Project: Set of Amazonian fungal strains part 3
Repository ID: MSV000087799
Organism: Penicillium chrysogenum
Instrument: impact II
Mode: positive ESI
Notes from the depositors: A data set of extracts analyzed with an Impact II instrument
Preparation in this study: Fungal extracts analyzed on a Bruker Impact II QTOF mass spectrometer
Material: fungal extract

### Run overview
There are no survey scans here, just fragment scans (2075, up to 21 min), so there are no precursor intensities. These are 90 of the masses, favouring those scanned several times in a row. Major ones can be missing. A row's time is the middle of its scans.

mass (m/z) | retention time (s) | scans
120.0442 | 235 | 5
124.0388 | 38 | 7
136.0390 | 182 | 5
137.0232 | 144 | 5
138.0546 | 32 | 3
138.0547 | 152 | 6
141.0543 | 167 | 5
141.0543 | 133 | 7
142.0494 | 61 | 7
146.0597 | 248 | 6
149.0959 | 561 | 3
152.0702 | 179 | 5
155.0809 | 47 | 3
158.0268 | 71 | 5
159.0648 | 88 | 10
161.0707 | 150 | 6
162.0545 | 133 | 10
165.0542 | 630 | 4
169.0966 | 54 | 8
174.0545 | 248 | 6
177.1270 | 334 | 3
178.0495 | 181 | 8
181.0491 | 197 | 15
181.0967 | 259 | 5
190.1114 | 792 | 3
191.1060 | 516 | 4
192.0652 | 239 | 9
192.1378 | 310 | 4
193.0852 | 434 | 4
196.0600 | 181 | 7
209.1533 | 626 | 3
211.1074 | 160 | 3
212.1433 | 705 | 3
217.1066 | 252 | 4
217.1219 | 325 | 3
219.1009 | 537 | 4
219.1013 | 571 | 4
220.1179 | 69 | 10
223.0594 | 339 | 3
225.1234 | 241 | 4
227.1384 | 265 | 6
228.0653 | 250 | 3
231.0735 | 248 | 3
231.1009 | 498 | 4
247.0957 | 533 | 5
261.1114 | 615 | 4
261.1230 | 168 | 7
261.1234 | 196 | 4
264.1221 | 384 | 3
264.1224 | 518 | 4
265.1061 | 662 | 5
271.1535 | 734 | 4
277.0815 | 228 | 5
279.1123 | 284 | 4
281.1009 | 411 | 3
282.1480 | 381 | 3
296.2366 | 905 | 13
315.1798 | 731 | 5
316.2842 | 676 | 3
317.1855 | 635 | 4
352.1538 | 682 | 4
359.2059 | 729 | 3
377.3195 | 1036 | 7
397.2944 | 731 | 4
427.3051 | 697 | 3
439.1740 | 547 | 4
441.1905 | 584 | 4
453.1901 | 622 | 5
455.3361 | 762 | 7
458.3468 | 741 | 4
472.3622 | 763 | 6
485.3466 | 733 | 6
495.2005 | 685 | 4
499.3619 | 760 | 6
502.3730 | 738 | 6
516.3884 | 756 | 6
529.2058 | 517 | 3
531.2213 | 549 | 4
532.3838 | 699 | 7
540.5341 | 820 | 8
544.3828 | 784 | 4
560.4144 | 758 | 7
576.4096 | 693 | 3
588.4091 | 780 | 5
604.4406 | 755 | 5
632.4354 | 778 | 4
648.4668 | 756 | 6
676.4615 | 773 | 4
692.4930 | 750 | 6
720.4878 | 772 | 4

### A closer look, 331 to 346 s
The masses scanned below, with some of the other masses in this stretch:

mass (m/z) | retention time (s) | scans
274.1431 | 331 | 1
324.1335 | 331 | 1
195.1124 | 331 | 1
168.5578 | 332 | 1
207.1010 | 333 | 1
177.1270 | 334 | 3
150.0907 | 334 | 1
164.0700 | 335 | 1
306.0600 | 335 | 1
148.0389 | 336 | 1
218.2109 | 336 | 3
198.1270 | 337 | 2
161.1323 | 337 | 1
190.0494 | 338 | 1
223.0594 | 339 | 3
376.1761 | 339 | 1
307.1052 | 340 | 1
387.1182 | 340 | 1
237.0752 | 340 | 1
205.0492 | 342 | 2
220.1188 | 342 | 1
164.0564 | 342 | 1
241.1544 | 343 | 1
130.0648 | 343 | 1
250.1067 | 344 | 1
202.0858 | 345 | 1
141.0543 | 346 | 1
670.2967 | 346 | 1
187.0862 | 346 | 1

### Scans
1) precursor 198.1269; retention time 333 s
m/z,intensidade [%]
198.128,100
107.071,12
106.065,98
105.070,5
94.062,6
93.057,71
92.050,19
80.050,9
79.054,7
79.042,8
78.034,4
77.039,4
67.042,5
Ion C14H16N+, likely [M+H]+ of C14H15N; structure open.
Peak assignments: m/z 77.039 C6H5+ (C8H11N lost); m/z 78.034 C5H4N+ (C9H12 lost); m/z 79.054 C6H7+ (C8H9N lost); m/z 80.050 C5H6N+ (C9H10 lost); m/z 92.050 C6H6N+ (C8H10 lost); m/z 93.057 C6H7N+•; m/z 105.070 C8H9+ (C6H7N lost); m/z 106.065 C7H8N+ (C7H8 lost); m/z 198.128 C14H16N+ precursor

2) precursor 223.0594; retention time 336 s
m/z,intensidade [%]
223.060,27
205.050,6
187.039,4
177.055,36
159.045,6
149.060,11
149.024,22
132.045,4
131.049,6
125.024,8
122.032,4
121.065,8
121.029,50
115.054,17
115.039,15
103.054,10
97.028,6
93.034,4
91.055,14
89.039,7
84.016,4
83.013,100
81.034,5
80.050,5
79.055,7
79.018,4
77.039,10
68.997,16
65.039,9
Ion C11H11O5+, likely [M+H]+ of C11H10O5; structure open.
Peak assignments: m/z 65.039 C5H5+ (C6H6O5 lost); m/z 68.997 C3HO2+ (C8H10O3 lost); m/z 77.039 C6H5+ (C5H6O5 lost); m/z 79.018 C5H3O+ (C6H8O4 lost); m/z 79.055 C6H7+ (C5H4O5 lost); m/z 81.034 C5H5O+ (C6H6O4 lost); m/z 83.013 C4H3O2+ (C7H8O3 lost); m/z 89.039 C7H5+ (C4H6O5 lost); m/z 91.055 C7H7+ (C4H4O5 lost); m/z 93.034 C6H5O+ (C5H6O4 lost); m/z 97.028 C5H5O2+ (C6H6O3 lost); m/z 103.054 C8H7+ (C3H4O5 lost); m/z 115.039 C5H7O3+ (C6H4O2 lost); m/z 115.054 C9H7+ (C2H4O5 lost); m/z 121.029 C7H5O2+ (C4H6O3 lost); m/z 121.065 C8H9O+ (C3H2O4 lost); m/z 125.024 C6H5O3+ (C5H6O2 lost); m/z 131.049 C9H7O+ (C2H4O4 lost); m/z 149.024 C8H5O3+ (C3H6O2 lost); m/z 149.060 C9H9O2+ (C2H2O3 lost); m/z 159.045 C10H7O2+ (CH2O2 + H2O lost); m/z 177.055 C10H9O3+ (CH2O2 lost); m/z 187.039 C11H7O3+ (2 H2O lost); m/z 205.050 C11H9O4+ (H2O lost); m/z 223.060 C11H11O5+ precursor

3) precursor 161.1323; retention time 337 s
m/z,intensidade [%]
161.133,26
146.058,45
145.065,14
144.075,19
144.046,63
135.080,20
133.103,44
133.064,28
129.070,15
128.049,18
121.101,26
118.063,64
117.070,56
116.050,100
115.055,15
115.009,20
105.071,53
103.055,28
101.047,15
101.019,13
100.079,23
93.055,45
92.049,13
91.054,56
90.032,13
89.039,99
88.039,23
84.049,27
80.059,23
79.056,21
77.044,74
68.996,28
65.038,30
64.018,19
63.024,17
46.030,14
Tentative composition C12H17+. Much of the strong signal is not assigned to this ion.

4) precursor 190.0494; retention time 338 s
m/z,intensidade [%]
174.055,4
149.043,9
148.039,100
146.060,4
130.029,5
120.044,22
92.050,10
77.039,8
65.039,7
[M+H]+ of C10H7NO3, probably 1-Acetylisatin, CC(=O)N1C(=O)C(=O)c2ccccc21.
Peak assignments: m/z 65.039 C5H5+ (C5H3NO3 lost); m/z 77.039 C6H5+ phenyl; m/z 92.050 C6H6N+ (C4H2O3 lost); m/z 120.044 C7H6NO+ (C3H2O2 lost); m/z 146.060 C9H8NO+ (CO2 lost); m/z 148.039 C8H6NO2+ (C2H2O lost)
Chance of each structure for C10H7NO3 [M+H]+: 0.74 1-Acetylisatin, CC(=O)N1C(=O)C(=O)c2ccccc21; 0.05 (2-oxoindol-3-yl) acetate, CC(=O)OC1=c2ccccc2=NC1=O; 0.21 not listed

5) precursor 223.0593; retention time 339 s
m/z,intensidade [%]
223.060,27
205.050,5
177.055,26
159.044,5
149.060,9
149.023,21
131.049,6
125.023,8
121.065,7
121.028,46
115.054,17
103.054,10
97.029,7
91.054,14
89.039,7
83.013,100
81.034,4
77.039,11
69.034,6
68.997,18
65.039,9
Ion C11H11O5+, likely [M+H]+ of C11H10O5; structure open.
Peak assignments: m/z 65.039 C5H5+ (C6H6O5 lost); m/z 68.997 C3HO2+ (C8H10O3 lost); m/z 69.034 C4H5O+ (C7H6O4 lost); m/z 77.039 C6H5+ (C5H6O5 lost); m/z 81.034 C5H5O+ (C6H6O4 lost); m/z 83.013 C4H3O2+ (C7H8O3 lost); m/z 89.039 C7H5+ (C4H6O5 lost); m/z 91.054 C7H7+ (C4H4O5 lost); m/z 97.029 C5H5O2+ (C6H6O3 lost); m/z 103.054 C8H7+ (C3H4O5 lost); m/z 115.054 C9H7+ (C2H4O5 lost); m/z 121.028 C7H5O2+ (C4H6O3 lost); m/z 121.065 C8H9O+ (C3H2O4 lost); m/z 125.023 C6H5O3+ (C5H6O2 lost); m/z 131.049 C9H7O+ (C2H4O4 lost); m/z 149.023 C8H5O3+ (C3H6O2 lost); m/z 149.060 C9H9O2+ (C2H2O3 lost); m/z 159.044 C10H7O2+ (CH2O2 + H2O lost); m/z 177.055 C10H9O3+ (CH2O2 lost); m/z 205.050 C11H9O4+ (H2O lost); m/z 223.060 C11H11O5+ precursor

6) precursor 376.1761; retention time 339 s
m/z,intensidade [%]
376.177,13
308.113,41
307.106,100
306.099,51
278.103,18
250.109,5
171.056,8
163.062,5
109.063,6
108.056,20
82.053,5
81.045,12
Small ions: 81.045 C4H5N2+. Ranked ion formulas (unconfirmed): C21H22N5O2+ 0.17.

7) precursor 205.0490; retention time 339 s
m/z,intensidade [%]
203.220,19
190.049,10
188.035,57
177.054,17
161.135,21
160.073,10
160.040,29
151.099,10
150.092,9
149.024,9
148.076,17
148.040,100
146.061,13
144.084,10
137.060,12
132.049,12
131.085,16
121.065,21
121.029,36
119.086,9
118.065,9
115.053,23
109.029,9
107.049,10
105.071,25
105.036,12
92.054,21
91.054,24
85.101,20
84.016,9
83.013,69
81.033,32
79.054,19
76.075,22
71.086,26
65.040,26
Appears at about the same time as scan 2, and the two masses fit one molecule, C11H10O5, as [M+H]+ there and [M+H-H2O]+ here. The ion is then C11H9O4+.

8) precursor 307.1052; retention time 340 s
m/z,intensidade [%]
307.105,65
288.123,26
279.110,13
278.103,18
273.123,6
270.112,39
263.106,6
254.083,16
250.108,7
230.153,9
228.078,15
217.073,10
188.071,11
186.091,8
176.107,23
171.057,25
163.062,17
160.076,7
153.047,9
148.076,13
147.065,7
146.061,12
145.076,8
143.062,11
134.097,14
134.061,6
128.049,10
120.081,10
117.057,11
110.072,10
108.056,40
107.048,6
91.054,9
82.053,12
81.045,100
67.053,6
Small ions: 145.076 C9H9N2+, 134.097 C9H12N+, 128.049 C9H6N+, 120.081 C8H10N+, 91.054 C7H7+, 81.045 C4H5N2+, 67.053 C5H7+.

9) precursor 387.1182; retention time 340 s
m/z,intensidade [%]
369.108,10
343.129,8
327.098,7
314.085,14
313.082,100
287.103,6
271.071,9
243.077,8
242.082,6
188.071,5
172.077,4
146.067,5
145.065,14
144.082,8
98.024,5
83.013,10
Small ions: 144.082 C10H10N+, 98.024 C4H4NO2+, 83.013 C4H3O2+. Ranked ion formulas (unconfirmed): C19H19N2O7+ 0.48.

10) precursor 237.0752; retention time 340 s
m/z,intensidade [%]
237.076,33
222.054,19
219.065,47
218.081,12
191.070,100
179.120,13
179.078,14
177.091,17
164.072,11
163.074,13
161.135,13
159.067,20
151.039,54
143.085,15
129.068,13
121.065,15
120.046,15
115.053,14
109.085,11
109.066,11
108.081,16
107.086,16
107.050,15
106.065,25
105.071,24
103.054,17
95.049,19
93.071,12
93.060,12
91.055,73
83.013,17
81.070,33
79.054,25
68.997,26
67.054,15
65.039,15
Ion C12H13O5+, likely [M+H]+ of C12H12O5; structure open.
Peak assignments: m/z 65.039 C5H5+ (C7H8O5 lost); m/z 67.054 C5H7+ (C7H6O5 lost); m/z 68.997 C3HO2+ (C9H12O3 lost); m/z 79.054 C6H7+ (C6H6O5 lost); m/z 81.070 C6H9+ (C6H4O5 lost); m/z 83.013 C4H3O2+ (C8H10O3 lost); m/z 91.055 C7H7+ (C5H6O5 lost); m/z 95.049 C6H7O+ (C6H6O4 lost); m/z 103.054 C8H7+ (C4H6O5 lost); m/z 105.071 C8H9+ (C4H4O5 lost); m/z 107.050 C7H7O+ (C5H6O4 lost); m/z 107.086 C8H11+ (C4H2O5 lost); m/z 121.065 C8H9O+ (C4H4O4 lost); m/z 151.039 C8H7O3+ (C4H6O2 lost); m/z 191.070 C11H11O3+ (CH2O2 lost); m/z 219.065 C12H11O4+ (H2O lost); m/z 237.076 C12H13O5+ precursor
Chance of each structure for C12H12O5 [M+H]+: 0.16 Radicinin, CC=Cc1cc2c(c(=O)o1)C(=O)C(O)C(C)O2; 0.03 5,7-dihydroxy-2-(hydroxymethyl)-6,8-dimethylchromone, Cc1c(O)c(C)c2oc(CO)cc(=O)c2c1O; 0.81 not listed

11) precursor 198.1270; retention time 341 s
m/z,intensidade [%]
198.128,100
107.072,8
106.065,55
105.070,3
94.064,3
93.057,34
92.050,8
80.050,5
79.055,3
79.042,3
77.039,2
Ion C14H16N+, likely [M+H]+ of C14H15N; structure open.
Peak assignments: m/z 77.039 C6H5+ (C8H11N lost); m/z 79.055 C6H7+ (C8H9N lost); m/z 80.050 C5H6N+ (C9H10 lost); m/z 92.050 C6H6N+ (C8H10 lost); m/z 93.057 C6H7N+•; m/z 94.064 C6H8N+ (C8H8 lost); m/z 105.070 C8H9+ (C6H7N lost); m/z 106.065 C7H8N+ (C7H8 lost); m/z 198.128 C14H16N+ precursor

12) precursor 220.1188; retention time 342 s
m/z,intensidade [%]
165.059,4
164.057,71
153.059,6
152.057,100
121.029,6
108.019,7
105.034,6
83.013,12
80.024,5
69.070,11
Ion C10H14N5O+, likely [M+H]+ of C10H13N5O; structure open.
Peak assignments: m/z 69.070 C5H9+ (C5H5N5O lost); m/z 80.024 C3H2N3+ (C7H12N2O lost); m/z 105.034 C7H5O+ (C3H9N5 lost); m/z 108.019 C4H2N3O+ (C6H12N2 lost); m/z 152.057 C5H6N5O+ (C5H8 lost); m/z 164.057 C6H6N5O+ (C4H8 lost)
Chance of each structure for C10H13N5O [M+H]+: 0.42 8-oxo-isopentenyladenine, CC(C)=CCNc1ncnc2[nH]c(=O)[nH]c12; 0.18 6-(3-methylbut-2-enylimino)-3,5-dihydropurin-2-one, CC(C)=CCN=C1NC(=O)NC2=NC=NC21; 0.40 not listed

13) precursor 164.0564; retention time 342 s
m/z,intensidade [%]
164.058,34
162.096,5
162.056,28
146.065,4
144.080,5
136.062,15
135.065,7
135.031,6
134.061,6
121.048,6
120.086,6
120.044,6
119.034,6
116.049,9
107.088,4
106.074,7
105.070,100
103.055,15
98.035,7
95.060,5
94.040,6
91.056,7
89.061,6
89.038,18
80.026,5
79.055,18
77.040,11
Tentative composition C6H6N5O+. Possibly formed in the source. Much of the strong signal is not assigned to this ion.

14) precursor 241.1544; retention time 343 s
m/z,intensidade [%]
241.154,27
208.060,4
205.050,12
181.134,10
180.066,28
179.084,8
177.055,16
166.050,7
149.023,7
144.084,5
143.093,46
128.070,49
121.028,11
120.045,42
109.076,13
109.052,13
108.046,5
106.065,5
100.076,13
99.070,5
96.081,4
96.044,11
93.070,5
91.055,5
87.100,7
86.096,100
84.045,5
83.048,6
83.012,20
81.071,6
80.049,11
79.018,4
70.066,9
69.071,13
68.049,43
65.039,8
Ion formula C12H21N2O3+; adduct and structure open.
Peak assignments: m/z 65.039 C5H5+ (C7H16N2O3 lost); m/z 68.049 C4H6N+ (C8H15NO3 lost); m/z 79.018 C5H3O+ (C7H18N2O2 lost); m/z 80.049 C5H6N+ (C7H15NO3 lost); m/z 81.071 C6H9+ (C6H12N2O3 lost); m/z 83.012 C4H3O2+ (C8H18N2O lost); m/z 83.048 C5H7O+ (C7H14N2O2 lost); m/z 84.045 C4H6NO+ (C8H15NO2 lost); m/z 86.096 C5H12N+ (C7H9NO3 lost); m/z 91.055 C7H7+ (C5H14N2O3 lost); m/z 93.070 C7H9+ (C5H12N2O3 lost); m/z 96.044 C5H6NO+ (C7H15NO2 lost); m/z 96.081 C6H10N+ (C6H11NO3 lost); m/z 100.076 C5H10NO+ (C7H11NO2 lost); m/z 106.065 C7H8N+ (C5H13NO3 lost); m/z 109.052 C6H7NO+•; m/z 109.076 C6H9N2+ (C6H12O3 lost); m/z 120.045 C7H6NO+; m/z 121.028 C7H5O2+; m/z 128.070 C6H10NO2+ (C6H11NO lost); m/z 181.134 C10H17N2O+ (C2H4O2 lost); m/z 241.154 C12H21N2O3+ precursor

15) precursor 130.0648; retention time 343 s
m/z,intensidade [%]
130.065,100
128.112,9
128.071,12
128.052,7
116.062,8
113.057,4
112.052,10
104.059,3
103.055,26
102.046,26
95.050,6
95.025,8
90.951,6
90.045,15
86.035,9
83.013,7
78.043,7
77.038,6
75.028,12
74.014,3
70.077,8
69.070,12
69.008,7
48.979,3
Ion formula C9H8N+; adduct and structure open.

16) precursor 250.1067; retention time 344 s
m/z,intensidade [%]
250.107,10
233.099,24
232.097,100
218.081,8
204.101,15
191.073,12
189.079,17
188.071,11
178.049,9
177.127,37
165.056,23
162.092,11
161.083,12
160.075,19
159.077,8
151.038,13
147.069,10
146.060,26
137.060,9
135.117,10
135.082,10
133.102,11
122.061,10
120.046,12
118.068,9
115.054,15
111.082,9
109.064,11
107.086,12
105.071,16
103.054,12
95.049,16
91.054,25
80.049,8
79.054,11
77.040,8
Ion C13H16NO4+, likely [M+H]+ of C13H15NO4; structure open.
Peak assignments: m/z 77.040 C6H5+ (C7H11NO4 lost); m/z 79.054 C6H7+ (C7H9NO4 lost); m/z 80.049 C5H6N+ (C8H10O4 lost); m/z 91.054 C7H7+ (C6H9NO4 lost); m/z 95.049 C6H7O+ (C7H9NO3 lost); m/z 103.054 C8H7+ (C5H9NO4 lost); m/z 105.071 C8H9+ (C5H7NO4 lost); m/z 107.086 C8H11+ (C5H5NO4 lost); m/z 109.064 C7H9O+ (C6H7NO3 lost); m/z 115.054 C9H7+ (C4H9NO4 lost); m/z 122.061 C7H8NO+ (C6H8O3 lost); m/z 133.102 C10H13+ (C3H3NO4 lost); m/z 135.117 C10H15+ (C3HNO4 lost); m/z 137.060 C8H9O2+ (C5H7NO2 lost); m/z 146.060 C9H8NO+ (C4H8O3 lost); m/z 147.069 C9H9NO+•; m/z 160.075 C10H10NO+ (C3H6O3 lost); m/z 161.083 C10H11NO+•; m/z 162.092 C10H12NO+ (C3H4O3 lost); m/z 178.049 C9H8NO3+ (C4H8O lost); m/z 188.071 C11H10NO2+ (C2H6O2 lost); m/z 189.079 C11H11NO2+•; m/z 204.101 C12H14NO2+ (CH2O2 lost); m/z 218.081 C12H12NO3+ (CH4O lost); m/z 232.097 C13H14NO3+ (H2O lost); m/z 250.107 C13H16NO4+ precursor

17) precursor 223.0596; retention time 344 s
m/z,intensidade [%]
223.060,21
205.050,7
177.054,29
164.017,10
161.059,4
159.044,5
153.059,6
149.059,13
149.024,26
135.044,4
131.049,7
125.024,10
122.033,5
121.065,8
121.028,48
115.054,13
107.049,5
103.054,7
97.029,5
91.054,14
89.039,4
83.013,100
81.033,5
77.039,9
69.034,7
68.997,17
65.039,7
Ion C11H11O5+, likely [M+H]+ of C11H10O5; structure open.
Peak assignments: m/z 65.039 C5H5+ (C6H6O5 lost); m/z 68.997 C3HO2+ (C8H10O3 lost); m/z 69.034 C4H5O+ (C7H6O4 lost); m/z 77.039 C6H5+ (C5H6O5 lost); m/z 81.033 C5H5O+ (C6H6O4 lost); m/z 83.013 C4H3O2+ (C7H8O3 lost); m/z 89.039 C7H5+ (C4H6O5 lost); m/z 91.054 C7H7+ (C4H4O5 lost); m/z 97.029 C5H5O2+ (C6H6O3 lost); m/z 103.054 C8H7+ (C3H4O5 lost); m/z 107.049 C7H7O+ (C4H4O4 lost); m/z 115.054 C9H7+ (C2H4O5 lost); m/z 121.028 C7H5O2+ (C4H6O3 lost); m/z 121.065 C8H9O+ (C3H2O4 lost); m/z 125.024 C6H5O3+ (C5H6O2 lost); m/z 131.049 C9H7O+ (C2H4O4 lost); m/z 135.044 C8H7O2+ (C3H4O3 lost); m/z 149.024 C8H5O3+ (C3H6O2 lost); m/z 149.059 C9H9O2+ (C2H2O3 lost); m/z 159.044 C10H7O2+ (CH2O2 + H2O lost); m/z 161.059 C10H9O2+ (CH2O3 lost); m/z 177.054 C10H9O3+ (CH2O2 lost); m/z 205.050 C11H9O4+ (H2O lost); m/z 223.060 C11H11O5+ precursor

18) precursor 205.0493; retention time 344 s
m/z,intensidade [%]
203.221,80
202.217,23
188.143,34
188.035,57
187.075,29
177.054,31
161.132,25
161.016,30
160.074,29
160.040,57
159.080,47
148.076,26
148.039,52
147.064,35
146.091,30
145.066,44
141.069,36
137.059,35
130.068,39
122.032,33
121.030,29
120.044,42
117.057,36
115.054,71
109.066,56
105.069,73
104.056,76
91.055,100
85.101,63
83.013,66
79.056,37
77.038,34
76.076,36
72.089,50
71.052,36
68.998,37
Comes out with scan 2, and the two masses fit one molecule, C11H10O5, as [M+H]+ there and [M+H-H2O]+ here. So this ion is probably C11H9O4+.

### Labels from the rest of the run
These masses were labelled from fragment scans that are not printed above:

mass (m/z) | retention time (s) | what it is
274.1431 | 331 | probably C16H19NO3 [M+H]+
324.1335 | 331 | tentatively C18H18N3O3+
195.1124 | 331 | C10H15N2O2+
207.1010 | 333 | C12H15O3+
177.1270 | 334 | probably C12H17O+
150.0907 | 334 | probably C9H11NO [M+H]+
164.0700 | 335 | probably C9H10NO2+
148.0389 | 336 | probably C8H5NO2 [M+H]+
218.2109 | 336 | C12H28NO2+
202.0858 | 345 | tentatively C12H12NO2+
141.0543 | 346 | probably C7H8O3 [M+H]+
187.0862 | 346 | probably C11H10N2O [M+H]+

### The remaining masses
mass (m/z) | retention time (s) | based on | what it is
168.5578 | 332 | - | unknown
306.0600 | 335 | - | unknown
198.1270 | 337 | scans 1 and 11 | probably C14H15N [M+H]+
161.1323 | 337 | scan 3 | tentatively C12H17+ (the spectrum may be mixed)
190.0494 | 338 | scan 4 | likely 1-Acetylisatin, C10H7NO3 [M+H]+
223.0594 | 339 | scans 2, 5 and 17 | probably C11H10O5 [M+H]+
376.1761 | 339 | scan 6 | unknown
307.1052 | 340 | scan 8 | unknown
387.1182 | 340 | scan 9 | unknown
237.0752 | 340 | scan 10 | probably C12H12O5 [M+H]+
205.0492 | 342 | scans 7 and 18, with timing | probably [M+H-H2O]+ of the molecule that gives 223.0594 (C11H10O5)
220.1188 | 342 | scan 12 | probably C10H13N5O [M+H]+
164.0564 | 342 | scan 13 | tentatively C6H6N5O+ (the spectrum may be mixed)
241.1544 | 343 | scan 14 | C12H21N2O3+
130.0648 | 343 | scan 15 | probably C9H8N+
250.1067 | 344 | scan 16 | probably C13H15NO4 [M+H]+
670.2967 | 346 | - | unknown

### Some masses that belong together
- At 339 s, 2 masses probably come from one molecule, C11H10O5: 223.0594 [M+H]+ and 205.0492 [M+H-H2O]+.